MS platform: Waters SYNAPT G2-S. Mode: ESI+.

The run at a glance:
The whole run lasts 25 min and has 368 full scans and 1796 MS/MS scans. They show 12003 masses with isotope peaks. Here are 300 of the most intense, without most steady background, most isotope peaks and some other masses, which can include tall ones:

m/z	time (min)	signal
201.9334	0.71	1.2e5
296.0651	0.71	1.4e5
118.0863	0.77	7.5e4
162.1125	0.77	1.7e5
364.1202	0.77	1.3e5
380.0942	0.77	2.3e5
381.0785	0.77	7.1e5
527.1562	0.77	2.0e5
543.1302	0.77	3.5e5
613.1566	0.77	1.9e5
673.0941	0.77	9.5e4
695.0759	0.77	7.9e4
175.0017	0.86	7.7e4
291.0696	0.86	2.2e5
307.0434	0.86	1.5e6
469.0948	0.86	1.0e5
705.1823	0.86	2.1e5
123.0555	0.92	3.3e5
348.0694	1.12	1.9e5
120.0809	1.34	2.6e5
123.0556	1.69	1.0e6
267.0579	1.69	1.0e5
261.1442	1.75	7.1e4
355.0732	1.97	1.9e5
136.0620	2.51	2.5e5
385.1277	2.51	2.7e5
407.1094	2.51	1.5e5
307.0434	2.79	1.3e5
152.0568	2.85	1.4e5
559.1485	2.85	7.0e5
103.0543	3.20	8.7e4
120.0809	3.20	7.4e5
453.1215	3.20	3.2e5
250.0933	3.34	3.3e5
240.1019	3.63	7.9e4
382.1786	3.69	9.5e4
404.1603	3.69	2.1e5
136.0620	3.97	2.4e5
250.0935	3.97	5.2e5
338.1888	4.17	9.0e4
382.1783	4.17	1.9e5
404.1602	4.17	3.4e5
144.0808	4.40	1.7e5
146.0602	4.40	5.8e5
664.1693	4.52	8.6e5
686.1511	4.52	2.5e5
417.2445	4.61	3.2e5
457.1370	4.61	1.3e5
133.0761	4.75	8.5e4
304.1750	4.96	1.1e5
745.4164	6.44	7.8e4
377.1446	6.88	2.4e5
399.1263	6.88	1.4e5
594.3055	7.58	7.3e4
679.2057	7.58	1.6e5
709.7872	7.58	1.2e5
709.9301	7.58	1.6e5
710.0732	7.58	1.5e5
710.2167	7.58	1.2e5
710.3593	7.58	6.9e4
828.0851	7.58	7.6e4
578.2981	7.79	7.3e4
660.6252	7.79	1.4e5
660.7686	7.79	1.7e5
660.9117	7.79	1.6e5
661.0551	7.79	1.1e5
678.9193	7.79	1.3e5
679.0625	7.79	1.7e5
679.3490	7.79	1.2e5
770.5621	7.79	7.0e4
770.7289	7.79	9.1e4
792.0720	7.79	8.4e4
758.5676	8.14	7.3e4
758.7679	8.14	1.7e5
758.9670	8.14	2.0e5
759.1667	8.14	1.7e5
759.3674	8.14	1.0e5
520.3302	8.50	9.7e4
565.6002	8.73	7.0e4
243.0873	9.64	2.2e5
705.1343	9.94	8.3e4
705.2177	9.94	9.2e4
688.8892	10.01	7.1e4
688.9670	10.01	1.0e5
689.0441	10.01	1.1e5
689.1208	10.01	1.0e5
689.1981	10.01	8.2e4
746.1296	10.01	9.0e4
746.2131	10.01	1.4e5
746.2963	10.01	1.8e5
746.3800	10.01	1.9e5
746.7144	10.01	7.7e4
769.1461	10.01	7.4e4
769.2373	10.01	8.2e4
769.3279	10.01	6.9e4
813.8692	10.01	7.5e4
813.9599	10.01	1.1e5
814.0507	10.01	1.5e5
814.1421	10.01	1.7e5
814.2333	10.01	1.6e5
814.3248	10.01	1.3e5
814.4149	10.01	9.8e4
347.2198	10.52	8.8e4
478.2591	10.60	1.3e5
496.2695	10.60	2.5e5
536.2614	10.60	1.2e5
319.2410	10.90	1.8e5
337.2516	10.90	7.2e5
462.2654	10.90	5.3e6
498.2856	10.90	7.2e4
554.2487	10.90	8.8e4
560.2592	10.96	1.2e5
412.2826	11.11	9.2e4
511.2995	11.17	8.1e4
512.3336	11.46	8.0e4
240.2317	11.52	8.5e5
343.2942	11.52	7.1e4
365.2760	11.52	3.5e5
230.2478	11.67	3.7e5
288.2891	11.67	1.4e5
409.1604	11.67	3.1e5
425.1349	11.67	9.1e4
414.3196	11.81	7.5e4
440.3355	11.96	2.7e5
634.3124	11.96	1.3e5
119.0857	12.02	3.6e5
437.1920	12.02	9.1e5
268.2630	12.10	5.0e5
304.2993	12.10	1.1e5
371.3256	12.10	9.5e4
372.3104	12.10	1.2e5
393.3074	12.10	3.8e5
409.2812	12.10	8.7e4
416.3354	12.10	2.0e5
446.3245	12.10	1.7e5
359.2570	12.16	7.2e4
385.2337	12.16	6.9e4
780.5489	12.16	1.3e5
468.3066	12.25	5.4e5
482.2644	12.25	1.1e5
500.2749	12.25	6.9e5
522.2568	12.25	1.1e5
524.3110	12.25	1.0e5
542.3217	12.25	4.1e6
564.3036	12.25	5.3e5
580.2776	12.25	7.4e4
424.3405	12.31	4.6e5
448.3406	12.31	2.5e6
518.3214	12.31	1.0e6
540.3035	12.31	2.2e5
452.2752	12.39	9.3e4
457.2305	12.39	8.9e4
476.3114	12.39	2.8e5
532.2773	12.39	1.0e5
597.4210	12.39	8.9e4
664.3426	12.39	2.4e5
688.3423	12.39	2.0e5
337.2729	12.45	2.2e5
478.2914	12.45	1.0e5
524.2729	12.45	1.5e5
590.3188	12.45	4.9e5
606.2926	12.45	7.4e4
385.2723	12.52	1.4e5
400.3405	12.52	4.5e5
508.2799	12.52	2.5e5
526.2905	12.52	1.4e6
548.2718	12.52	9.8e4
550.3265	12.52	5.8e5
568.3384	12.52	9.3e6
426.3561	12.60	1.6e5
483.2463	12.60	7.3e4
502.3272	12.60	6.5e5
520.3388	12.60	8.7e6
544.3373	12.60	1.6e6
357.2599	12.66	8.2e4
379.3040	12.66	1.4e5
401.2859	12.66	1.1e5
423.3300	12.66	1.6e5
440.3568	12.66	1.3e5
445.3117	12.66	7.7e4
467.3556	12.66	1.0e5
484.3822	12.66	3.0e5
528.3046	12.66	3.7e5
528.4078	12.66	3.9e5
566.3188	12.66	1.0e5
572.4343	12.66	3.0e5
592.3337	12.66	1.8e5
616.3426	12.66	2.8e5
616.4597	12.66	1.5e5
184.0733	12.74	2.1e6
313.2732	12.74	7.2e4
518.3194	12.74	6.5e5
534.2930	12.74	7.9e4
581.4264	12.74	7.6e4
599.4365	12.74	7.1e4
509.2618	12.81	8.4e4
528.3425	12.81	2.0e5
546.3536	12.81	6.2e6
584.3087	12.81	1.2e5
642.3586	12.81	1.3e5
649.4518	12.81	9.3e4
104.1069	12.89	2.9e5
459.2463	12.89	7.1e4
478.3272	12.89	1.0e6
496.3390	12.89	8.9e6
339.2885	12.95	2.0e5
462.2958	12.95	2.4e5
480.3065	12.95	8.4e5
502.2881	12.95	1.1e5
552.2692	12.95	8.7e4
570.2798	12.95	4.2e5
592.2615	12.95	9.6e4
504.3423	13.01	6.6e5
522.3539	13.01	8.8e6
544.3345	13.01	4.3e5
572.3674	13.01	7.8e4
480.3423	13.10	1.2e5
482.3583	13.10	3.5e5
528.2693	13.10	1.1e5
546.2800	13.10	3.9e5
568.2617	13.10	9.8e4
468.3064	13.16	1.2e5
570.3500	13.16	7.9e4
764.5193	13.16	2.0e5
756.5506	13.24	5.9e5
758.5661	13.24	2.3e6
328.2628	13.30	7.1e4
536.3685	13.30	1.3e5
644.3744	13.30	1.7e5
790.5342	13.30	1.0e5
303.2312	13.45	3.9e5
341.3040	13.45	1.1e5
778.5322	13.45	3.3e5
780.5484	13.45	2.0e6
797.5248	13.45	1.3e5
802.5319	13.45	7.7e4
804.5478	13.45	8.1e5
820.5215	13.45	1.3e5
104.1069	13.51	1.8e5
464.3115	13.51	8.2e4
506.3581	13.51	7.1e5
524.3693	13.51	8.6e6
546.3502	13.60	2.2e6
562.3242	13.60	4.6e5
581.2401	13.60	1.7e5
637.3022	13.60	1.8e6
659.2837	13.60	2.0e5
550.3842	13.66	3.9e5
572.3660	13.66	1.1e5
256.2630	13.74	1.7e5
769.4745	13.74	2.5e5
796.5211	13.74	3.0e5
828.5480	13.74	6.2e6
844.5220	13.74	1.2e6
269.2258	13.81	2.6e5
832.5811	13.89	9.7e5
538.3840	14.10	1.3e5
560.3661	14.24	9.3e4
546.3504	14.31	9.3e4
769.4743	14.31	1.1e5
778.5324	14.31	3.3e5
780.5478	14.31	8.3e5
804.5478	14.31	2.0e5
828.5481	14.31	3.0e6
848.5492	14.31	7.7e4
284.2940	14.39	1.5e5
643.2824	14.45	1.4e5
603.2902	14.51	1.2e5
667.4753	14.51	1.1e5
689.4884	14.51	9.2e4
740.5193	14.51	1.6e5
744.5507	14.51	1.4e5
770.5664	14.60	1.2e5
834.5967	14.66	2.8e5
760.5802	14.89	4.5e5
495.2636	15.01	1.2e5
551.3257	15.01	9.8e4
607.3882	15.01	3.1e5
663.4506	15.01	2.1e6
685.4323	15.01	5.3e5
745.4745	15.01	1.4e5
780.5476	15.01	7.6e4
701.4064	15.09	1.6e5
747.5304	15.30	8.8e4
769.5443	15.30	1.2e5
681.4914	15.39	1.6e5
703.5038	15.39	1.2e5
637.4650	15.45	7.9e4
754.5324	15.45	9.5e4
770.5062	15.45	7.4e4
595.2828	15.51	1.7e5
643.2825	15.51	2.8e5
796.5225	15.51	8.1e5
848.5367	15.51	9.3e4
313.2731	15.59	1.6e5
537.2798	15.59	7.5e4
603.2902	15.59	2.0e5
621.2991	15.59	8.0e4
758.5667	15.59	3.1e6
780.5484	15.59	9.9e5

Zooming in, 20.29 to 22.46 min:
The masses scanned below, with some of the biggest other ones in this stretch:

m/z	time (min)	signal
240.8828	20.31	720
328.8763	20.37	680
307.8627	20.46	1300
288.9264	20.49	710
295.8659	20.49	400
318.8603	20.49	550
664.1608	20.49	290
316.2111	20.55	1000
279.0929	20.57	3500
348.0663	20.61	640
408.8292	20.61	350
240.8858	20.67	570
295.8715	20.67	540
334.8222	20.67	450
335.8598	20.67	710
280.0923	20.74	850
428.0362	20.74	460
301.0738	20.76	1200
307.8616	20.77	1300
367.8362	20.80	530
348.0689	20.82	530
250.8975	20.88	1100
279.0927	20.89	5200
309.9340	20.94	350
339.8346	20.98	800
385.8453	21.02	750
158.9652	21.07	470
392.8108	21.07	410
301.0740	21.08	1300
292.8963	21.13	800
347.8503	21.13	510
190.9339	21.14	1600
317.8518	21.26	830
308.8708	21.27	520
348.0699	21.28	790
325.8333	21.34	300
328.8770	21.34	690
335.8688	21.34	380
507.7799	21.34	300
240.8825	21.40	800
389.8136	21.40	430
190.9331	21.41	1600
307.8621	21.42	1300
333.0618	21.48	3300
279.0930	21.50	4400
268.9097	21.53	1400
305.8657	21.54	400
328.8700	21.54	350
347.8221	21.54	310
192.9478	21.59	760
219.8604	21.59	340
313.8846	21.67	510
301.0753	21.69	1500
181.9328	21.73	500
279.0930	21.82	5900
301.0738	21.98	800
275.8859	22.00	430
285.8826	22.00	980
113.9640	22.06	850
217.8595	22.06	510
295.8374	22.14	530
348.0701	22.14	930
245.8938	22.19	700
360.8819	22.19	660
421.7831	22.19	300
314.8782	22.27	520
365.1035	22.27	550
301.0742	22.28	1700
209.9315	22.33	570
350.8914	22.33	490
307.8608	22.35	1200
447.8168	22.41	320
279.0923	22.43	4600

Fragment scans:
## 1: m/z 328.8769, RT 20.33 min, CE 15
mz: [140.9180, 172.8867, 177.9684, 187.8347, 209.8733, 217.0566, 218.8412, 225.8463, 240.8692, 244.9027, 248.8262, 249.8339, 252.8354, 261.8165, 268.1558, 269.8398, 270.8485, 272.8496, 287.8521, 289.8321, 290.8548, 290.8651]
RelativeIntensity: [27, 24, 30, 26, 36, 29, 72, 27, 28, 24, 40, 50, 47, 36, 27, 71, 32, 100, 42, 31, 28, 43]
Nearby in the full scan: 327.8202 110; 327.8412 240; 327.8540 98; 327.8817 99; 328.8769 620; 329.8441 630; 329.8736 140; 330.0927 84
No annotation. The spectrum may be mixed.

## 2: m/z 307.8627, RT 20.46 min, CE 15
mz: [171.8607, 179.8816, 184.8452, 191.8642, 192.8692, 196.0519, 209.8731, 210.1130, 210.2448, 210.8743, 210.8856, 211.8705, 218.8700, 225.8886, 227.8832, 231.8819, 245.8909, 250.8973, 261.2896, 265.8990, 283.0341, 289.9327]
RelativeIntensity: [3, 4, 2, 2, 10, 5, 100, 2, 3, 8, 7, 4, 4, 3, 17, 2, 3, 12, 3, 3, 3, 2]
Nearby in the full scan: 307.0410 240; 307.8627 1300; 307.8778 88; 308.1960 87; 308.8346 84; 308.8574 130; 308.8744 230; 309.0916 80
Reads as inorganic or metal-containing ion. A better scan would help confirm this.

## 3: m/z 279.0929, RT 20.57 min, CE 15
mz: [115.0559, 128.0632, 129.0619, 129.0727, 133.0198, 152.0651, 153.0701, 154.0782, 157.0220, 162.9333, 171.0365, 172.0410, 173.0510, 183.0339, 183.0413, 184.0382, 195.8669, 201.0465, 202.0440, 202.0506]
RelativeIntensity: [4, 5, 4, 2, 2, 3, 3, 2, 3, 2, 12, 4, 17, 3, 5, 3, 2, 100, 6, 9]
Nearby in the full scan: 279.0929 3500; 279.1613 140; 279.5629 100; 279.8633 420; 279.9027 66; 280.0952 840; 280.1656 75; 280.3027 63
Tentatively Triphenylphosphine oxide, O=P(c1ccccc1)(c1ccccc1)c1ccccc1 (C18H15OP, [M+H]+). Class: Benzene and substituted derivatives. A better scan would help confirm this.
Fragment ions: 201.0465: C12H10OP+ loss of C6H6
Candidates for C18H15OP [M+H]+, with the chance of each: Triphenylphosphine oxide, O=P(c1ccccc1)(c1ccccc1)c1ccccc1 (0.70) | something else (0.30)

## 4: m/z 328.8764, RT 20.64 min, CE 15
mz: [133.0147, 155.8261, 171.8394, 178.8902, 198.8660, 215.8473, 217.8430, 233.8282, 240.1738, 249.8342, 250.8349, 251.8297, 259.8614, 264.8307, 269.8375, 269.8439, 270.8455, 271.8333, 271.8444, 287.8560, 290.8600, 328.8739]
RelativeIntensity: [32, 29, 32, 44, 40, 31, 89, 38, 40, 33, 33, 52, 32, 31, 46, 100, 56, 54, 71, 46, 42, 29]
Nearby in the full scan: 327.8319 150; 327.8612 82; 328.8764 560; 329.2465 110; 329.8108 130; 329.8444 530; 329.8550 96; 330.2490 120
No confident match or formula. The spectrum may be mixed.

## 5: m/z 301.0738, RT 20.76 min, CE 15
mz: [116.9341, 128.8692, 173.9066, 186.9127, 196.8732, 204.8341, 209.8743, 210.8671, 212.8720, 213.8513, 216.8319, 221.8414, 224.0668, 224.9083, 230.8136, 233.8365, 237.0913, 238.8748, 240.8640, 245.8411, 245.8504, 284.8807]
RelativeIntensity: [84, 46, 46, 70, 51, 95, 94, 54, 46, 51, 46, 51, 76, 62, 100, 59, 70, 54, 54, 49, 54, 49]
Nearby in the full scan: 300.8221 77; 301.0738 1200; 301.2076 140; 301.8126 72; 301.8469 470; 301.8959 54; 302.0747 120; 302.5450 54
Tentative composition C18H15NaOP+. This ion alone may not settle the call. Much of the strong signal is not assigned to this ion.

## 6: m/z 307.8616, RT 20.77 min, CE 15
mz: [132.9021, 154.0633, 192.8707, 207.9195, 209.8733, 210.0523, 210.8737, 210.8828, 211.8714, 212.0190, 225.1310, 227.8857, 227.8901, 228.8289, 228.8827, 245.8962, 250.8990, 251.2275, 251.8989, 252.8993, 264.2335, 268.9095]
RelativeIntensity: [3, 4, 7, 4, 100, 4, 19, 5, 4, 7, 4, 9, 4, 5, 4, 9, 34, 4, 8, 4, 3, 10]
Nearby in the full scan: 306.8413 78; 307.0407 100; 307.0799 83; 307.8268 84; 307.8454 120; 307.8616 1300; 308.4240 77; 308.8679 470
Reads as inorganic or metal-containing ion.

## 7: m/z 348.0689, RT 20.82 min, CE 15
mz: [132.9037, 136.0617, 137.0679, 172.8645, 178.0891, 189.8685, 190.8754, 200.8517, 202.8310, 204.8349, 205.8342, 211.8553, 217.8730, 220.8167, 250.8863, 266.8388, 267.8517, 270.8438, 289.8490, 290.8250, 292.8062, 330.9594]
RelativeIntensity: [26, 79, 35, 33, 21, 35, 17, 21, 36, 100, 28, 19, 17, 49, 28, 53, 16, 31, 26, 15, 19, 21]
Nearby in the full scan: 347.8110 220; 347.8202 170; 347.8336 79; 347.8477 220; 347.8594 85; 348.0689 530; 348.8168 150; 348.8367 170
Tentative composition C10H15N5O7P+. Much of the strong signal is not assigned to this ion. The spectrum may be mixed.

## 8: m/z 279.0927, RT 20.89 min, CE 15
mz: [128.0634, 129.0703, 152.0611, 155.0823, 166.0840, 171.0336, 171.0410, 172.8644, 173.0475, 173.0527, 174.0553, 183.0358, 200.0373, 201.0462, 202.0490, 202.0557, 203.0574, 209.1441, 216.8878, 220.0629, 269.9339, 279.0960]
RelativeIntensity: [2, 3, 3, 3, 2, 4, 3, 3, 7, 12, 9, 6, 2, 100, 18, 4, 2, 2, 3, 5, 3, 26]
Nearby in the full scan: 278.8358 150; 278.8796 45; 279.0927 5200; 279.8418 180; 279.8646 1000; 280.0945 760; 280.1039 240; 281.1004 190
Tentatively Triphenylphosphine oxide, O=P(c1ccccc1)(c1ccccc1)c1ccccc1 (C18H15OP, [M+H]+). Class: Benzene and substituted derivatives. A better scan would help confirm this.
Fragment ions: 201.0462: C12H10OP+ loss of C6H6 | 279.0960: precursor
Candidates for C18H15OP [M+H]+, with the chance of each: Triphenylphosphine oxide, O=P(c1ccccc1)(c1ccccc1)c1ccccc1 (0.67) | something else (0.33)

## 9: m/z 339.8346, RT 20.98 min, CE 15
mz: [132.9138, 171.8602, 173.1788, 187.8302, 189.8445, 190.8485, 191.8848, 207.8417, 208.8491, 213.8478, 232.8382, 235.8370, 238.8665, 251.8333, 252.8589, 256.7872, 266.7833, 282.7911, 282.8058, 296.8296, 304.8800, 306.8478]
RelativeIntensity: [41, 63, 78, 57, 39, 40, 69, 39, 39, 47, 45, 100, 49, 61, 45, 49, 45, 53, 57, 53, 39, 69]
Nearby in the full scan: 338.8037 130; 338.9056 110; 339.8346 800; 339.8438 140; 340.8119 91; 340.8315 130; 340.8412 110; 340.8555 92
Mass differences fit HNCO to 296.8296. The spectrum may be mixed.

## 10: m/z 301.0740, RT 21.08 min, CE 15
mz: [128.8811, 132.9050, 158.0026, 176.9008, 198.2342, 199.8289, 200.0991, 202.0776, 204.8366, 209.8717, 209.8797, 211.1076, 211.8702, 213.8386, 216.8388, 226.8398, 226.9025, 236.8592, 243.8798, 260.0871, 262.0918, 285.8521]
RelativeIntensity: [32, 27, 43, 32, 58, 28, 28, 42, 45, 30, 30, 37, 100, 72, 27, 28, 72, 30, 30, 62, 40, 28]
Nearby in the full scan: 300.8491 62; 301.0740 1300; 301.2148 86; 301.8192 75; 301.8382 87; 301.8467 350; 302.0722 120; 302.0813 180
The ion is C18H15NaOP+. This ion alone may not settle the call. Much of the strong signal is not assigned to this ion.

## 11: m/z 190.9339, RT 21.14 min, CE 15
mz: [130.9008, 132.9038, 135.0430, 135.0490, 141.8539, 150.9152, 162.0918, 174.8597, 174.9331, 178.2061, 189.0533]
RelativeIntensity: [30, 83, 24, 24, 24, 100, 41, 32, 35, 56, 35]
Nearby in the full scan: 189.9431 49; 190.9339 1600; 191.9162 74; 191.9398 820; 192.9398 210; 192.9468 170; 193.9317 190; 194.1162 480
Reads as inorganic or metal-containing ion. A better scan would help confirm this.

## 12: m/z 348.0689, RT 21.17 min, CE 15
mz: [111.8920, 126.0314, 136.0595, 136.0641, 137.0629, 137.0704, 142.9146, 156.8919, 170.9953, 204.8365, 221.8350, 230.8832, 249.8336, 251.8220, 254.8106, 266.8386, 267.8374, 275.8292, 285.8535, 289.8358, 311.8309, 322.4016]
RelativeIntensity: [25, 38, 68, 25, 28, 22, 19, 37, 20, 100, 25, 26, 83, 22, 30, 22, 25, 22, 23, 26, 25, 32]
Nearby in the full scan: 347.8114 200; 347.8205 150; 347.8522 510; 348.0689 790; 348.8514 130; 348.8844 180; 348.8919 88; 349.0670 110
Tentative composition C10H15N5O7P+. Much of the strong signal is not assigned to this ion. The spectrum may be mixed.

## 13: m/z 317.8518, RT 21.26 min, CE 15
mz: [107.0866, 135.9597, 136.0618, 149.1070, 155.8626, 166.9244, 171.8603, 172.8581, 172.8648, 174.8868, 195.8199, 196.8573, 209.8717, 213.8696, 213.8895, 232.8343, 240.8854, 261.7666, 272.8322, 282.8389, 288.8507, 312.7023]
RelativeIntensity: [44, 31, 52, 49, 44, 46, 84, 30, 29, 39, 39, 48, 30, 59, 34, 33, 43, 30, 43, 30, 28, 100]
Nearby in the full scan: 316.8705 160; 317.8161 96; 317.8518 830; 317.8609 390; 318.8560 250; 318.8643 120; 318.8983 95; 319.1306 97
Mass differences fit CH3NO to 272.8322. Low-mass fragments fit 107.0866 C8H11+. The spectrum may be mixed.

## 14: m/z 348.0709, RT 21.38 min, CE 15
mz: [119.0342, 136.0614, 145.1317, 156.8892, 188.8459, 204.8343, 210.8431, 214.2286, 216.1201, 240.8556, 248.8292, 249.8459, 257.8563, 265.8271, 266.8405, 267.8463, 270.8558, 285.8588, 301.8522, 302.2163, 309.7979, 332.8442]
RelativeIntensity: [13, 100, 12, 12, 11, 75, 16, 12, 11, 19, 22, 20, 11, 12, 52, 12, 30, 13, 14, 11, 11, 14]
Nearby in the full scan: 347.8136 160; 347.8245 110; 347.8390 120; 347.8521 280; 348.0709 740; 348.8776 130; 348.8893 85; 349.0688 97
Tentative composition C10H15N5O7P+. A better scan would help confirm this. Much of the strong signal is not assigned to this ion. The spectrum may be mixed.

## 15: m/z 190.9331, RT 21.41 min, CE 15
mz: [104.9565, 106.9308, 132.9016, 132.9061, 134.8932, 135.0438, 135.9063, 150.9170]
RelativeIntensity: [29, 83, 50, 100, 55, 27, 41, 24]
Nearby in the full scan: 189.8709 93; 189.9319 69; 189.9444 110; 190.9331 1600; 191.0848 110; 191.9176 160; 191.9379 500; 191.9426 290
Reads as inorganic or metal-containing ion. A better scan would help confirm this.

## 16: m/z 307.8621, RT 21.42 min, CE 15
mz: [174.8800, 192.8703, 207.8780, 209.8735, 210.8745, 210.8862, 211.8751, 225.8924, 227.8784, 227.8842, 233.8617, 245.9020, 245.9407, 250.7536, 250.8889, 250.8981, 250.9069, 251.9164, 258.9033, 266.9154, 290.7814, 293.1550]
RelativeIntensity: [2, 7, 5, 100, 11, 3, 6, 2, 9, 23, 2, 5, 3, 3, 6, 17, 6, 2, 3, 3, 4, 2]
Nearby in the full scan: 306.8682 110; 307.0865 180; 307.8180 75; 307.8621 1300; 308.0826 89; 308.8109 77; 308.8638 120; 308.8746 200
Reads as inorganic or metal-containing ion.

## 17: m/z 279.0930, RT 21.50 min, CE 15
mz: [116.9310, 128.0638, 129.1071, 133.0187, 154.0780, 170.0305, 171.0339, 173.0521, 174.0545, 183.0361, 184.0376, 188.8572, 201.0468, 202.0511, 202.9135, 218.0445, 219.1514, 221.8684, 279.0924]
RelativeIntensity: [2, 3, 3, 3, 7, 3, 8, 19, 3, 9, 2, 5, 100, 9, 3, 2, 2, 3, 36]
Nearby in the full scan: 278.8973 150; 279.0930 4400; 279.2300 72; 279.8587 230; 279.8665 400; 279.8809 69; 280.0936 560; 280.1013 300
Tentatively Triphenylphosphine oxide, O=P(c1ccccc1)(c1ccccc1)c1ccccc1 (C18H15OP, [M+H]+). A better scan would help confirm this.
Fragment ions: 201.0468: C12H10OP+ loss of C6H6 | 279.0924: precursor
Candidates for C18H15OP [M+H]+, with the chance of each: Triphenylphosphine oxide, O=P(c1ccccc1)(c1ccccc1)c1ccccc1 (0.69) | something else (0.31)

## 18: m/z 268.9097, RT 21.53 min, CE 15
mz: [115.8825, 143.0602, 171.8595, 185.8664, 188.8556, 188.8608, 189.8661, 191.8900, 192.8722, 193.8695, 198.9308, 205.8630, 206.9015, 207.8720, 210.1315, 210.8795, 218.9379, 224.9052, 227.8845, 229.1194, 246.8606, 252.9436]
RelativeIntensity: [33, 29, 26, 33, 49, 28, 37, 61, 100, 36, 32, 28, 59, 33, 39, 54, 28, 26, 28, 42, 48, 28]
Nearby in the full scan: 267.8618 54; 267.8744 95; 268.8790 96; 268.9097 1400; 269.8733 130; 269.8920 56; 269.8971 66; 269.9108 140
Not annotated.

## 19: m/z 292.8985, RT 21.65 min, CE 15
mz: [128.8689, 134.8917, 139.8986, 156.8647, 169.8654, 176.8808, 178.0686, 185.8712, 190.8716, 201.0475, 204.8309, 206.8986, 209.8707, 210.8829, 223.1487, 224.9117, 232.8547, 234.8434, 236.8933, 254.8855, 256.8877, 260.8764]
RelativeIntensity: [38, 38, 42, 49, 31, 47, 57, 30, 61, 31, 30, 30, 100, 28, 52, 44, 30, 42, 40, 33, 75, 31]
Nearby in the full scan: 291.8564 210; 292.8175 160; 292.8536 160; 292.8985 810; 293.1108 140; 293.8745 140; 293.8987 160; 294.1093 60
Not annotated. The spectrum may be mixed.

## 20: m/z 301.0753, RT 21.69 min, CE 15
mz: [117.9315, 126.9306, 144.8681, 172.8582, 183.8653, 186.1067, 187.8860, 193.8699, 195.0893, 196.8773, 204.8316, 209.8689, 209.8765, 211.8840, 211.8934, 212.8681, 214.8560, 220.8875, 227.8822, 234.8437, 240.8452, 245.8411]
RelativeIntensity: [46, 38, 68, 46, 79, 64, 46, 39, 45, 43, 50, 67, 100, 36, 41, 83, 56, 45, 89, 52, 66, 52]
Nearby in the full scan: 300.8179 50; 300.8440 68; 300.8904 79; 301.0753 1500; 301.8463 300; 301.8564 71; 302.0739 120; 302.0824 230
Tentative composition C18H15NaOP+. This ion alone may not settle the call. Much of the strong signal is not assigned to this ion.

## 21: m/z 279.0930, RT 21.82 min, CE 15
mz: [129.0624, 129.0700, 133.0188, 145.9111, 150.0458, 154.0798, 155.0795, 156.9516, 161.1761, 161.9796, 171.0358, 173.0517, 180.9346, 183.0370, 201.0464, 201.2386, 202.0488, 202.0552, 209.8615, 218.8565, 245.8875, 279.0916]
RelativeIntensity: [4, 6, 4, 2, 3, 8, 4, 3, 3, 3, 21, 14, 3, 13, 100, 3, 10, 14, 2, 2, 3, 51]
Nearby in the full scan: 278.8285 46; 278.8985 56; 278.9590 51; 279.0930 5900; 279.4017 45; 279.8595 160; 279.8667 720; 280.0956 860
Tentatively Triphenylphosphine oxide, O=P(c1ccccc1)(c1ccccc1)c1ccccc1 (C18H15OP, [M+H]+). Class: Benzene and substituted derivatives.
Fragment ions: 201.0464: C12H10OP+ loss of C6H6 | 202.0552: C12H11OP+• | 279.0916: precursor
Candidates for C18H15OP [M+H]+, with the chance of each: Triphenylphosphine oxide, O=P(c1ccccc1)(c1ccccc1)c1ccccc1 (0.68) | something else (0.32)

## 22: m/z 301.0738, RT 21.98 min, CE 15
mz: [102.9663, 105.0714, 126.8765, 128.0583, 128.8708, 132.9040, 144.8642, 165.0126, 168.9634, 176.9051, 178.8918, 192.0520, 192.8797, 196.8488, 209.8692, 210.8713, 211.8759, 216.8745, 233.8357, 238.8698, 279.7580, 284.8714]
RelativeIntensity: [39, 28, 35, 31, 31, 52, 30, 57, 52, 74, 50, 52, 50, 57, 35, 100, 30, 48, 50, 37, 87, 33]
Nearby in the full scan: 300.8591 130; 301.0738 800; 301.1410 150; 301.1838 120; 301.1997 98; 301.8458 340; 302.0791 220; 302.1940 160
The ion is C18H15NaOP+. This ion alone may not settle the call. Much of the strong signal is not assigned to this ion. The spectrum may be mixed.

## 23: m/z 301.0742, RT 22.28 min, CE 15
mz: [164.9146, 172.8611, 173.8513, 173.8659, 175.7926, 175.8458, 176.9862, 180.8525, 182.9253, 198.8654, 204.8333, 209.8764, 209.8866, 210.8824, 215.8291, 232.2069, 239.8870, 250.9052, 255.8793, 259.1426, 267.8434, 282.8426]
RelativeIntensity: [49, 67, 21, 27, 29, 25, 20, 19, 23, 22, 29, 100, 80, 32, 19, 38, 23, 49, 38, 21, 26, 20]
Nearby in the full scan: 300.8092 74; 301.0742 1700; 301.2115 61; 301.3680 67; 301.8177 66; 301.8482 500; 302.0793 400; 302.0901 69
The ion is C18H15NaOP+. This ion alone may not settle the call. Much of the strong signal is not assigned to this ion.

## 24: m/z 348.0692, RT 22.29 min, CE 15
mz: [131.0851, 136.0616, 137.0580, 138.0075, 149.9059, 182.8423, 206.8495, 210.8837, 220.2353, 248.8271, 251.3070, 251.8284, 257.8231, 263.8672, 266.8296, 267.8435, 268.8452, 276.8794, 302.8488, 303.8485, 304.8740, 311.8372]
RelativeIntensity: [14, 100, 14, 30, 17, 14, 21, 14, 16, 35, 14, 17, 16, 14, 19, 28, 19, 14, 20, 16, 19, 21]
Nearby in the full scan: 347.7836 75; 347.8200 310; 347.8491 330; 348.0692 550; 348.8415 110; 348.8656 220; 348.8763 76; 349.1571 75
Tentative composition C10H15N5O7P+. Much of the strong signal is not assigned to this ion. The spectrum may be mixed.

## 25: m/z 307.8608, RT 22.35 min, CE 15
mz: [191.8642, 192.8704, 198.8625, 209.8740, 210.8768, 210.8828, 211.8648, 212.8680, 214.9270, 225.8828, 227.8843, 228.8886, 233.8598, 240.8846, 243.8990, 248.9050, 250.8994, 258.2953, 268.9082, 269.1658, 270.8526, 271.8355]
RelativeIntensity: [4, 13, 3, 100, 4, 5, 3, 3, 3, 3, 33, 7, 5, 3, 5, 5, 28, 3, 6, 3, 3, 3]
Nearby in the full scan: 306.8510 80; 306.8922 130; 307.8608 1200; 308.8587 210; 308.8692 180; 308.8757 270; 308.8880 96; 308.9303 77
Reads as inorganic or metal-containing ion.

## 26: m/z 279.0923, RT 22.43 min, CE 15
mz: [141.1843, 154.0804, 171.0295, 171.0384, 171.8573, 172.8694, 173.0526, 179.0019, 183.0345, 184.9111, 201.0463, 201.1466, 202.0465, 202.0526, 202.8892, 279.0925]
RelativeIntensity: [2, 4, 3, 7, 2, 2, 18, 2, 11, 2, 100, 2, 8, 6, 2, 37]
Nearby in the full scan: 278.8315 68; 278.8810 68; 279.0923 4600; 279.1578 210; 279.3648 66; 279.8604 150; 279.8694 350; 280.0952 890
Tentatively Triphenylphosphine oxide, O=P(c1ccccc1)(c1ccccc1)c1ccccc1 (C18H15OP, [M+H]+). Class: Benzene and substituted derivatives. A better scan would help confirm this.
Fragment ions: 201.0463: C12H10OP+ loss of C6H6 | 279.0925: precursor
Candidates for C18H15OP [M+H]+, with the chance of each: Triphenylphosphine oxide, O=P(c1ccccc1)(c1ccccc1)c1ccccc1 (0.69) | something else (0.31)

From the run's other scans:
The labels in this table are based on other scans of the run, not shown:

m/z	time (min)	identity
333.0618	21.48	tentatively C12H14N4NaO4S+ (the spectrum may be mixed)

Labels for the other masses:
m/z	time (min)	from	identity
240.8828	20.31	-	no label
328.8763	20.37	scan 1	no label
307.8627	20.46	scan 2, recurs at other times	probably an inorganic or metal-containing ion (perhaps background, or a peak's tail)
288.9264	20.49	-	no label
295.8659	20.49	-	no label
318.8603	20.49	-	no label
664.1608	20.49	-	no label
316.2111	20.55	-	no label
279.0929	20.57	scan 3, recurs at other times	tentatively Triphenylphosphine oxide, C18H15OP [M+H]+, usually a lab contaminant (perhaps background, or a peak's tail)
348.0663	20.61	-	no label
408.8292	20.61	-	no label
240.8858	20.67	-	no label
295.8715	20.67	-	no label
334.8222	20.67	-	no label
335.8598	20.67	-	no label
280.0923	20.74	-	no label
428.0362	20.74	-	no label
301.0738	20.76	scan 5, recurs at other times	tentatively C18H15NaOP+ (the spectrum may be mixed) (perhaps background, or a peak's tail)
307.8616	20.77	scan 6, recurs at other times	probably an inorganic or metal-containing ion (perhaps background, or a peak's tail)
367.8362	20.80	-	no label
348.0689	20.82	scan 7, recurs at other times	tentatively C10H15N5O7P+ (the spectrum may be mixed) (perhaps background, or a peak's tail)
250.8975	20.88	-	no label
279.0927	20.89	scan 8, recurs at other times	tentatively Triphenylphosphine oxide, C18H15OP [M+H]+, usually a lab contaminant (perhaps background, or a peak's tail)
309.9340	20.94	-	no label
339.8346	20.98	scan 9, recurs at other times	no label (perhaps background, or a peak's tail)
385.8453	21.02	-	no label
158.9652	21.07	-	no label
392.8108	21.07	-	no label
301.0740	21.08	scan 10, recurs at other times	probably C18H15NaOP+ (the spectrum may be mixed) (perhaps background, or a peak's tail)
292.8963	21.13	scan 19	no label
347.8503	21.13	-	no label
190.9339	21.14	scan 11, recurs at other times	probably an inorganic or metal-containing ion (perhaps background, or a peak's tail)
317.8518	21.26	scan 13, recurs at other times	no label (perhaps background, or a peak's tail)
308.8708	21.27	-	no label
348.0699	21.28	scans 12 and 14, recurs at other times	tentatively C10H15N5O7P+ (the spectrum may be mixed) (perhaps background, or a peak's tail)
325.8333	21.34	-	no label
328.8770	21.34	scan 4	no label
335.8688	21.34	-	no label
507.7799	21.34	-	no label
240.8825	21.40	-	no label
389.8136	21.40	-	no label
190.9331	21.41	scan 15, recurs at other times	probably an inorganic or metal-containing ion (perhaps background, or a peak's tail)
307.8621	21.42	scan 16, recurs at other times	probably an inorganic or metal-containing ion (perhaps background, or a peak's tail)
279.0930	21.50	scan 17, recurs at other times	tentatively Triphenylphosphine oxide, C18H15OP [M+H]+, usually a lab contaminant (perhaps background, or a peak's tail)
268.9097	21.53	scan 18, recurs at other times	no label (perhaps background, or a peak's tail)
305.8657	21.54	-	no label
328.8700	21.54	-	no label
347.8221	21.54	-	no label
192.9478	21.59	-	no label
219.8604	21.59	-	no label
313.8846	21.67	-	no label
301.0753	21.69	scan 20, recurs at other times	tentatively C18H15NaOP+ (the spectrum may be mixed) (perhaps background, or a peak's tail)
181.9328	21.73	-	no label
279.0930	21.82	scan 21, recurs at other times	tentatively Triphenylphosphine oxide, C18H15OP [M+H]+, usually a lab contaminant (perhaps background, or a peak's tail)
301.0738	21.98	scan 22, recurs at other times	probably C18H15NaOP+ (the spectrum may be mixed) (perhaps background, or a peak's tail)
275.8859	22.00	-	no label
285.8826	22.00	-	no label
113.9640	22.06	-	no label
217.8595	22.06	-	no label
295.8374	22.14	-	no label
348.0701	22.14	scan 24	tentatively C10H15N5O7P+ (the spectrum may be mixed)
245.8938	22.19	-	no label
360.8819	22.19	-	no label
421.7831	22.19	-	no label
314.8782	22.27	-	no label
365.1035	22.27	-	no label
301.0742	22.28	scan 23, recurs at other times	probably C18H15NaOP+ (the spectrum may be mixed) (perhaps background, or a peak's tail)
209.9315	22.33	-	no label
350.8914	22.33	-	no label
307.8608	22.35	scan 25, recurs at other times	probably an inorganic or metal-containing ion (perhaps background, or a peak's tail)
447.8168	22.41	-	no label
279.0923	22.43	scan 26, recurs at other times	tentatively Triphenylphosphine oxide, C18H15OP [M+H]+, usually a lab contaminant (perhaps background, or a peak's tail)